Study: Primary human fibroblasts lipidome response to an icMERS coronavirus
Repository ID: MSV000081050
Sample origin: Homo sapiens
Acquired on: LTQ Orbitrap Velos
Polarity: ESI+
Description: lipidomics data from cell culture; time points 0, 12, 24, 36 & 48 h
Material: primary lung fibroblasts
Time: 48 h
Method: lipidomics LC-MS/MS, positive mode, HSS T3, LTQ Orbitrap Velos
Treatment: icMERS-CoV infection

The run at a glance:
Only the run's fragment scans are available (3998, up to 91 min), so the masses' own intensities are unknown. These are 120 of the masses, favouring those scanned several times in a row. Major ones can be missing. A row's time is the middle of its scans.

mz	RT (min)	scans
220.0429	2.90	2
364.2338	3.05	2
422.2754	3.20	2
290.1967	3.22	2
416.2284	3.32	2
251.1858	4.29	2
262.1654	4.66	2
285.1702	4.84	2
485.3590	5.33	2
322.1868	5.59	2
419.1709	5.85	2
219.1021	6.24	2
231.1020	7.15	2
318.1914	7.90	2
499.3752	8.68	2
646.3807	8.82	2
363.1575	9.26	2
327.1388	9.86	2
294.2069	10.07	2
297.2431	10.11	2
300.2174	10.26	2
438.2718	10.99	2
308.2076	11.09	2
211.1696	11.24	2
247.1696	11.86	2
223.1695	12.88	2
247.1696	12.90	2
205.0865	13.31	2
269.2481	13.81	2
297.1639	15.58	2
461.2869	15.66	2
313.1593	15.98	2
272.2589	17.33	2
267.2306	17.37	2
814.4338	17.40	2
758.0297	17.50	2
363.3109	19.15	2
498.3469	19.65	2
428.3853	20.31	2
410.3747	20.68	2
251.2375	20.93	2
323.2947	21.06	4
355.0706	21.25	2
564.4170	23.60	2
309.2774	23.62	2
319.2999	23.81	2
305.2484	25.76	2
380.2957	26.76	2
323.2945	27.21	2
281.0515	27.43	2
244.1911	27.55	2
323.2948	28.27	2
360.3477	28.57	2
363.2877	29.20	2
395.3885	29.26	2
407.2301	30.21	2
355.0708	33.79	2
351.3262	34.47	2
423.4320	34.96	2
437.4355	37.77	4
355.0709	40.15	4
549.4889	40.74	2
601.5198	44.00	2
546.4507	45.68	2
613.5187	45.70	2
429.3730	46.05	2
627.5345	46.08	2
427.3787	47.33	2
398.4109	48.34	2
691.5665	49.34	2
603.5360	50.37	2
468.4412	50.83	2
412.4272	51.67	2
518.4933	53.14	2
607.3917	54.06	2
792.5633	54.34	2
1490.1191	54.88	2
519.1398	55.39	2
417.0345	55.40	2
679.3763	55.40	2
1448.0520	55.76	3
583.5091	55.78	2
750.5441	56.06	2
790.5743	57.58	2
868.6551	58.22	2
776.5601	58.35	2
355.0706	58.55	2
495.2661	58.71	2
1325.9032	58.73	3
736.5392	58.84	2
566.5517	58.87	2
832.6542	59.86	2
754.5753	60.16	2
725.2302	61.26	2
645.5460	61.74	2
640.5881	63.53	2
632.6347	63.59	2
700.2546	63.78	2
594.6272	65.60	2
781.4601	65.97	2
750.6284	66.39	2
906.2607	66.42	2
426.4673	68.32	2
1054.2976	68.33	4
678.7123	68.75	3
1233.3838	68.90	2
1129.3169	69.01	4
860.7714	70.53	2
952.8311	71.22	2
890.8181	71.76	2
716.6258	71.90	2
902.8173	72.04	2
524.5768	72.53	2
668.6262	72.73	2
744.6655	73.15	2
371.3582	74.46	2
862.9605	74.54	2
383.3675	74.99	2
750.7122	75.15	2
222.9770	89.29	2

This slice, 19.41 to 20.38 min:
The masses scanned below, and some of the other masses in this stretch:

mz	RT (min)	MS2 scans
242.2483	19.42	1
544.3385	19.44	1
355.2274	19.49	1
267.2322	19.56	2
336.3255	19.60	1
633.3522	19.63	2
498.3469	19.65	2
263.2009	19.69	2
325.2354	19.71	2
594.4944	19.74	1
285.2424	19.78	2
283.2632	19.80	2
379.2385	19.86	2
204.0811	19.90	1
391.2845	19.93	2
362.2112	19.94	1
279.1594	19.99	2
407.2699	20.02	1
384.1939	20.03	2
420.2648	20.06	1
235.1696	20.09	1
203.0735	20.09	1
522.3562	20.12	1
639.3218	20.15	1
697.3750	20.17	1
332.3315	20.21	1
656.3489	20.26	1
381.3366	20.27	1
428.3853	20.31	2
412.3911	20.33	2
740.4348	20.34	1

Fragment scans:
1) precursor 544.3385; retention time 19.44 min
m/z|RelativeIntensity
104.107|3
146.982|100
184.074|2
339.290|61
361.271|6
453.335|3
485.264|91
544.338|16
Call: Likely formula C26H52NO7P ([M+Na]+, ion C26H52NNaO7P+).
Assigned peaks: 544.338 C26H52NNaO7P+ precursor; 485.264 C23H43NaO7P+; 361.271 C21H38NaO3+; 339.290 C21H39O3+; 146.982 C2H5NaO4P+

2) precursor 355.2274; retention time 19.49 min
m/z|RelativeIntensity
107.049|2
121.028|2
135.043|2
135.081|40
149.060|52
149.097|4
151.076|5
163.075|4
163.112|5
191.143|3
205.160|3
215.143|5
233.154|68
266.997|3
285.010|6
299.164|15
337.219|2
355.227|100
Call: Ion formula C23H31O3+; adduct and structure open.
Assigned peaks: 355.227 C23H31O3+ precursor; 299.164 C19H23O3+; 233.154 C15H21O2+; 215.143 C15H19O+; 191.143 C13H19O+; 163.112 C11H15O+; 163.075 C10H11O2+; 151.076 C9H11O2+; 149.097 C10H13O+; 149.060 C9H9O2+; 135.081 C9H11O+

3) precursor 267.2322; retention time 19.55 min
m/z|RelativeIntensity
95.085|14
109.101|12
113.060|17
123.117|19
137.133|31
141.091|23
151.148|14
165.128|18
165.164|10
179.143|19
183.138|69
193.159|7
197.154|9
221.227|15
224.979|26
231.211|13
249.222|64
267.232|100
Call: Likely formula C17H30O2 ([M+H]+, ion C17H31O2+).
Assigned peaks: 267.232 C17H31O2+ precursor; 249.222 C17H29O+; 231.211 C17H27+; 221.227 C16H29+; 197.154 C12H21O2+; 193.159 C13H21O+; 183.138 C11H19O2+; 179.143 C12H19O+; 165.164 C12H21+; 165.128 C11H17O+; 151.148 C11H19+; 141.091 C8H13O2+; 137.133 C10H17+; 123.117 C9H15+; 113.060 C6H9O2+; 109.101 C8H13+; 95.085 C7H11+
Candidates for C17H30O2 [M+H]+, with the chance of each: 4-dodecyl-2-methyl-2H-furan-5-one, CCCCCCCCCCCCC1=CC(C)OC1=O: 22%; Capensifuranone, CCCC(C)CC(C)CC(C)C1OC(=O)C(C)=C1C: 7%; 2-heptyl-4-hexyl-2H-furan-5-one, CCCCCCCC1C=C(CCCCCC)C(=O)O1: 6%; none of these: 65%

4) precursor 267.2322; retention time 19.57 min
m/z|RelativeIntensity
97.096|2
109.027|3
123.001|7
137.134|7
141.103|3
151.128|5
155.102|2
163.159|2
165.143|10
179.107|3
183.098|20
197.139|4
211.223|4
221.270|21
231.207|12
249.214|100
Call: Ion formula C17H31O2+; adduct and structure open. A better scan would help confirm this. Some main peaks are unassigned, so the spectrum may be mixed.

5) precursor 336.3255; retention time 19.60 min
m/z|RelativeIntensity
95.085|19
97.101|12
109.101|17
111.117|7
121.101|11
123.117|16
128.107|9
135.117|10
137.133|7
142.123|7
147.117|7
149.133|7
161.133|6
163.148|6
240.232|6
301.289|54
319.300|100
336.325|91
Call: Ion formula C22H42NO+; adduct and structure open.
Assigned peaks: 336.325 C22H42NO+ precursor; 319.300 C22H39O+; 301.289 C22H37+; 240.232 C15H30NO+; 163.148 C12H19+; 161.133 C12H17+; 149.133 C11H17+; 147.117 C11H15+; 142.123 C8H16NO+; 137.133 C10H17+; 135.117 C10H15+; 128.107 C7H14NO+; 123.117 C9H15+; 121.101 C9H13+; 111.117 C8H15+; 109.101 C8H13+; 97.101 C7H13+; 95.085 C7H11+

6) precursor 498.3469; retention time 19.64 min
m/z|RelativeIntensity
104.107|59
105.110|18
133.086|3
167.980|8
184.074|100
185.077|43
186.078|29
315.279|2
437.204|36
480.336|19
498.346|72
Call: Ion formula probably C24H51NO7P+. What was isolated is the M+2 isotope of that ion.

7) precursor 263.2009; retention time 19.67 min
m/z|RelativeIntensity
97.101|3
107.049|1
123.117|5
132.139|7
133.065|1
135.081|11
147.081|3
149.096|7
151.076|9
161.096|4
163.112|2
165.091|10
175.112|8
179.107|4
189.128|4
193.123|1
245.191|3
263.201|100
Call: Ion formula C17H27O2+; adduct and structure open.
Assigned peaks: 263.201 C17H27O2+ precursor; 245.191 C17H25O+; 193.123 C12H17O2+; 189.128 C13H17O+; 179.107 C11H15O2+; 175.112 C12H15O+; 165.091 C10H13O2+; 163.112 C11H15O+; 161.096 C11H13O+; 151.076 C9H11O2+; 149.096 C10H13O+; 147.081 C10H11O+; 135.081 C9H11O+; 133.065 C9H9O+; 123.117 C9H15+; 107.049 C7H7O+; 97.101 C7H13+

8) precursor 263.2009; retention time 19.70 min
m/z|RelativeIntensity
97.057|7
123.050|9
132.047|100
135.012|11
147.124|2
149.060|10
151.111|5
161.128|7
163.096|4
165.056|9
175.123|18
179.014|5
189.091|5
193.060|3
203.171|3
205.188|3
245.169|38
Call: Ion formula C17H27O2+; adduct and structure open. A better scan would help confirm this. Some main peaks are unassigned, so the spectrum may be mixed.

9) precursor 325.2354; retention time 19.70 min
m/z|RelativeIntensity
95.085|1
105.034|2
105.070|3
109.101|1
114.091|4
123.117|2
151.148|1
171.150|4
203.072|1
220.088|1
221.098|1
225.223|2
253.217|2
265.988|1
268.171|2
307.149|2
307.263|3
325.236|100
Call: Low-mass fragments fit 123.117 C9H15+, 114.091 C6H12NO+, 109.101 C8H13+, 105.070 C8H9+, 95.085 C7H11+.

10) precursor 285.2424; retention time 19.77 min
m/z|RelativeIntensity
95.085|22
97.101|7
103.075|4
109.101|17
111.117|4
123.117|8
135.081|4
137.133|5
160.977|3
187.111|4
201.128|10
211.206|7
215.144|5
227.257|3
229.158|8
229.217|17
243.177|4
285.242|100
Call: Tentatively the lipid MG 14:0 (C17H34O4, [M+H-H2O]+).
Assigned peaks: 285.242 C17H33O3+ precursor; 229.217 C14H29O2+; 211.206 C14H27O+; 137.133 C10H17+; 135.081 C9H11O+; 123.117 C9H15+; 111.117 C8H15+; 109.101 C8H13+; 103.075 C5H11O2+; 97.101 C7H13+; 95.085 C7H11+

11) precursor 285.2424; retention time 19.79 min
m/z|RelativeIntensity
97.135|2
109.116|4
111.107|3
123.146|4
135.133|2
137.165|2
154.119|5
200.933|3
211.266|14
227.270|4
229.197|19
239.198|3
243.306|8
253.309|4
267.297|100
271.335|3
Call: Ion formula C17H33O3+; adduct and structure open. A better scan would help confirm this. Some main peaks are unassigned, so the spectrum may be mixed.

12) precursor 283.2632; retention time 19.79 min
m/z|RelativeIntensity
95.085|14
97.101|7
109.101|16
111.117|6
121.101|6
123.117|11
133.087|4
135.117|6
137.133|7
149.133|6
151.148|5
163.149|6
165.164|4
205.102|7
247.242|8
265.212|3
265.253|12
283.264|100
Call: Likely formula C18H34O2 ([M+H]+, ion C18H35O2+).
Assigned peaks: 283.264 C18H35O2+ precursor; 265.253 C18H33O+; 247.242 C18H31+; 165.164 C12H21+; 151.148 C11H19+; 149.133 C11H17+; 137.133 C10H17+; 135.117 C10H15+; 123.117 C9H15+; 121.101 C9H13+; 111.117 C8H15+; 109.101 C8H13+; 97.101 C7H13+; 95.085 C7H11+

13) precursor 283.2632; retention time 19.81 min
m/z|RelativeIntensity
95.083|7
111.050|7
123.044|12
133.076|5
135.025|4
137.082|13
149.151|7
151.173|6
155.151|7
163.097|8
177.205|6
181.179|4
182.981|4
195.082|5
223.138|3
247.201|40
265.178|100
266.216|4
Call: Ion formula C18H35O2+; adduct and structure open. A better scan would help confirm this. Some main peaks are unassigned, so the spectrum may be mixed.

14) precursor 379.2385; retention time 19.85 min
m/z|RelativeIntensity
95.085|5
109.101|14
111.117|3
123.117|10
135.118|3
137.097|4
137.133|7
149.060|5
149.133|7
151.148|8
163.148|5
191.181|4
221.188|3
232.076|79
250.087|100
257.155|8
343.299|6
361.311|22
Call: [M+NH4]+ of C24H27NO2, probably Octocrylene, CCCCC(CC)COC(=O)C(C#N)=C(c1ccccc1)c1ccccc1.
Assigned peaks: 257.155 C17H21O2+; 250.087 C16H12NO2+; 163.148 C12H19+; 151.148 C11H19+; 149.133 C11H17+; 149.060 C9H9O2+; 137.133 C10H17+; 123.117 C9H15+; 109.101 C8H13+; 95.085 C7H11+
Candidates for C24H27NO2 [M+NH4]+, with the chance of each: Octocrylene, CCCCC(CC)COC(=O)C(C#N)=C(c1ccccc1)c1ccccc1: 71%; octan-2-yl 2-cyano-3,3-diphenylprop-2-enoate, CCCCCCC(C)OC(=O)C(C#N)=C(c1ccccc1)c1ccccc1: 14%; octyl 2-cyano-3,3-diphenylprop-2-enoate, CCCCCCCCOC(=O)C(C#N)=C(c1ccccc1)c1ccccc1: 3%; none of these: 12%

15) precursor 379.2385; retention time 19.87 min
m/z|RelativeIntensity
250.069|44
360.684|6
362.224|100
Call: Ion formula probably C24H31N2O2+. Some main peaks are unassigned, so the spectrum may be mixed.

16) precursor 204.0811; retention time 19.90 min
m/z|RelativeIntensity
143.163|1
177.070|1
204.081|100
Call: Ion formula probably C15H10N+. A better scan would help confirm this.

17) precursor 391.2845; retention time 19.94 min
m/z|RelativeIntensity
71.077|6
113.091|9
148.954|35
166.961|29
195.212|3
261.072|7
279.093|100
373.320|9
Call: Ion formula probably C24H39O4+. A better scan would help confirm this. Some main peaks are unassigned, so the spectrum may be mixed.

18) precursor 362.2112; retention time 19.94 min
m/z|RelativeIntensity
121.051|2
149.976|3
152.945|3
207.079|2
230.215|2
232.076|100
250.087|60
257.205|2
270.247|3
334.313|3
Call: Comes out with scan 14, and the two masses fit one molecule, C24H27NO2, as [M+NH4]+ there and [M+H]+ here. [M+H]+ of C24H27NO2, probably Octocrylene, CCCCC(CC)COC(=O)C(C#N)=C(c1ccccc1)c1ccccc1. Class: Benzene and substituted derivatives.
Assigned peaks: 250.087 C16H12NO2+; 232.076 C16H10NO+
Candidates for C24H27NO2 [M+H]+, with the chance of each: Octocrylene, CCCCC(CC)COC(=O)C(C#N)=C(c1ccccc1)c1ccccc1: 83%; octyl 2-cyano-3,3-diphenylprop-2-enoate, CCCCCCCCOC(=O)C(C#N)=C(c1ccccc1)c1ccccc1: 4%; none of these: 13%

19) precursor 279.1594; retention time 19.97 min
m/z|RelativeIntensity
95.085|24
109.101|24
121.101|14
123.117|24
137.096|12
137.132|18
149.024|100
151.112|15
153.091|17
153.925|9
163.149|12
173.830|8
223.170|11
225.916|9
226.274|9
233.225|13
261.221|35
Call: Likely formula C16H22O4 ([M+H]+, ion C16H23O4+). Class: Benzene and substituted derivatives.
Assigned peaks: 223.170 C14H23O2+; 163.149 C12H19+; 153.091 C9H13O2+; 151.112 C10H15O+; 149.024 C8H5O3+; 137.132 C10H17+; 137.096 C9H13O+; 123.117 C9H15+; 121.101 C9H13+; 109.101 C8H13+; 95.085 C7H11+

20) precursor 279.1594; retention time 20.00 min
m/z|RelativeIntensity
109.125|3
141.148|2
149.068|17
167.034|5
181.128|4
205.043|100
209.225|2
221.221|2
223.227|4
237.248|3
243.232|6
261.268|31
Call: Ion formula C16H23O4+; adduct and structure open. A better scan would help confirm this. Some main peaks are unassigned, so the spectrum may be mixed.

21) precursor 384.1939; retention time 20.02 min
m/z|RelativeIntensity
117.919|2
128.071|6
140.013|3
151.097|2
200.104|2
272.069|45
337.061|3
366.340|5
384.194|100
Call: Tentatively Octocrylene, CCCCC(CC)COC(=O)C(C#N)=C(c1ccccc1)c1ccccc1 (C24H27NO2, [M+Na]+).
Assigned peaks: 384.194 C24H27NNaO2+ precursor; 272.069 C16H11NNaO2+; 128.071 C6H10NO2+
Candidates for C24H27NO2 [M+Na]+, with the chance of each: Octocrylene, CCCCC(CC)COC(=O)C(C#N)=C(c1ccccc1)c1ccccc1: 65%; none of these: 35%

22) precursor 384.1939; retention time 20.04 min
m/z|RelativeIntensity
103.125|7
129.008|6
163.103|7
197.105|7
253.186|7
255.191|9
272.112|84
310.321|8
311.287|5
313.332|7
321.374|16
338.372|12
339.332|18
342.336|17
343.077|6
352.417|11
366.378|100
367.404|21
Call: Ion formula C24H27NNaO2+; adduct and structure open. Another ion of the same compound would help confirm this. Some main peaks are unassigned, so the spectrum may be mixed.

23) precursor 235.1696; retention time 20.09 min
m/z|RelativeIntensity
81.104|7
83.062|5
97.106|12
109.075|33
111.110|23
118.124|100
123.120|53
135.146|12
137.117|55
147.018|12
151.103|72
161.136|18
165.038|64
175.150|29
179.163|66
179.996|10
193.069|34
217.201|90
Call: Ion formula probably C15H23O2+. Some main peaks are unassigned, so the spectrum may be mixed.

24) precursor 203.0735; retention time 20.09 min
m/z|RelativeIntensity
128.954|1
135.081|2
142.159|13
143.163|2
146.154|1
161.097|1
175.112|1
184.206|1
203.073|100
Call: No annotation.

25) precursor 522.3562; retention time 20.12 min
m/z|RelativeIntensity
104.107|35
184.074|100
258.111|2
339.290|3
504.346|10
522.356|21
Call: Level 3: LPC 18:1 | C26H52NO7P | [M+H]+. Double-bond position and branching are not determined.
Assigned peaks: 522.356 C26H53NO7P+ precursor; 504.346 C26H51NO6P+; 184.074 C5H15NO4P+; 104.107 C5H14NO+

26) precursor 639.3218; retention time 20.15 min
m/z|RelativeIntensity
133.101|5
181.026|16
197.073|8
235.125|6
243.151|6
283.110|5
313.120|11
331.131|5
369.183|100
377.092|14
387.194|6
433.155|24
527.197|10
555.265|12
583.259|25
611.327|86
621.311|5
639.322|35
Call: Ranked ion formulas (unconfirmed): C33H53O8P2+, score 0.58. The first would be C33H52O8P2 as [M+H]+. If C33H53O8P2+: assigned product ions: 621.311 C33H51O7P2+, 611.327 C32H53O7P2+, 583.259 C29H45O8P2+, 555.265 C28H45O7P2+, 527.197 C25H37O8P2+, 433.155 C19H31O7P2+, 377.092 C15H23O7P2+, 369.183 C19H30O5P+, 313.120 C15H22O5P+, 283.110 C14H20O4P+, 181.026 C5H10O5P+, 133.101 C10H13+. Mass differences fit CO to 611.327, C4H8 to 583.259.

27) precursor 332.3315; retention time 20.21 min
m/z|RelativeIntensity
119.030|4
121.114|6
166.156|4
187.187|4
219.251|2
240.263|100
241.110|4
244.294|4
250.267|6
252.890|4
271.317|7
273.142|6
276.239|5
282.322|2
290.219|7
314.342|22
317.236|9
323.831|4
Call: Ion formula probably C23H42N+.

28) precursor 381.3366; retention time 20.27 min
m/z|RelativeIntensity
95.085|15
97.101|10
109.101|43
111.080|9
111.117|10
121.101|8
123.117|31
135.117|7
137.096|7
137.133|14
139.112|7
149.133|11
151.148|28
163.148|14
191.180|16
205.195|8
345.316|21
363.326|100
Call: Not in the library, but it fragments like FA 22:1 offset by +42.0106 = +C2H2O. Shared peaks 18, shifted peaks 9. Formula C24H44O3, [M+H]+. Treat the relationship as a lead only.
Assigned peaks: 363.326 C24H43O2+; 345.316 C24H41O+; 205.195 C15H25+; 191.180 C14H23+; 163.148 C12H19+; 151.148 C11H19+; 149.133 C11H17+; 139.112 C9H15O+; 137.133 C10H17+; 137.096 C9H13O+; 135.117 C10H15+; 123.117 C9H15+; 121.101 C9H13+; 111.117 C8H15+; 111.080 C7H11O+; 109.101 C8H13+; 97.101 C7H13+; 95.085 C7H11+

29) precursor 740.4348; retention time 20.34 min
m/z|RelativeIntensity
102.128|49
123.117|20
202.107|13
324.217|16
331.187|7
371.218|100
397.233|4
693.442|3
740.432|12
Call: Low-mass fragments fit 123.117 C9H15+, 102.128 C6H16N+.

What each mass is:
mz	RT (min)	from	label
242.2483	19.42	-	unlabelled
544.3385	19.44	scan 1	probably C26H52NO7P [M+Na]+
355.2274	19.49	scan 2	C23H31O3+
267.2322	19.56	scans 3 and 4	probably C17H30O2 [M+H]+
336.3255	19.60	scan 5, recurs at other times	C22H42NO+ (perhaps background, or a peak's tail)
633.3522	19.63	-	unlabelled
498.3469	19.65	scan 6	perhaps an isotope peak of C24H51NO7P+
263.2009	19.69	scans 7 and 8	C17H27O2+
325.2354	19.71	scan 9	unlabelled
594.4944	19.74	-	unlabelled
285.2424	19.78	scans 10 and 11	tentatively MG 14:0, C17H34O4 [M+H-H2O]+
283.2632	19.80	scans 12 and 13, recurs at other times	probably C18H34O2 [M+H]+ (perhaps background, or a peak's tail)
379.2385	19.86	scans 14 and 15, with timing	probably [M+NH4]+ of the molecule that gives 362.2112 (likely Octocrylene), usually a lab contaminant
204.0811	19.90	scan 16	tentatively C15H10N+
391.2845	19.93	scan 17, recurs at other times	tentatively C24H39O4+ (the spectrum may be mixed) (perhaps background, or a peak's tail)
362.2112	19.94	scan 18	likely Octocrylene, C24H27NO2 [M+H]+, usually a lab contaminant
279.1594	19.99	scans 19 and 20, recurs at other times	probably C16H22O4 [M+H]+ (perhaps background, or a peak's tail)
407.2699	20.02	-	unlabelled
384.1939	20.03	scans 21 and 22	tentatively Octocrylene, C24H27NO2 [M+Na]+, usually a lab contaminant
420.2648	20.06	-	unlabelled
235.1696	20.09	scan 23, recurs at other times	tentatively C15H23O2+ (the spectrum may be mixed) (perhaps background, or a peak's tail)
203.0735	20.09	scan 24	unlabelled
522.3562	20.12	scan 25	LPC 18:1, C26H52NO7P [M+H]+
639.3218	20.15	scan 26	unlabelled
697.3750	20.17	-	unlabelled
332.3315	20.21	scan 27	tentatively C23H42N+
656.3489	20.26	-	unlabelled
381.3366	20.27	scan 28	probably C24H44O3 [M+H]+
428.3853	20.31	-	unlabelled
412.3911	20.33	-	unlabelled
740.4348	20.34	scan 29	unlabelled

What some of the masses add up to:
- At 19.94 min, 2 masses probably come from one molecule, likely Octocrylene (C24H27NO2), usually a lab contaminant: 362.2112 [M+H]+ and 379.2385 [M+NH4]+.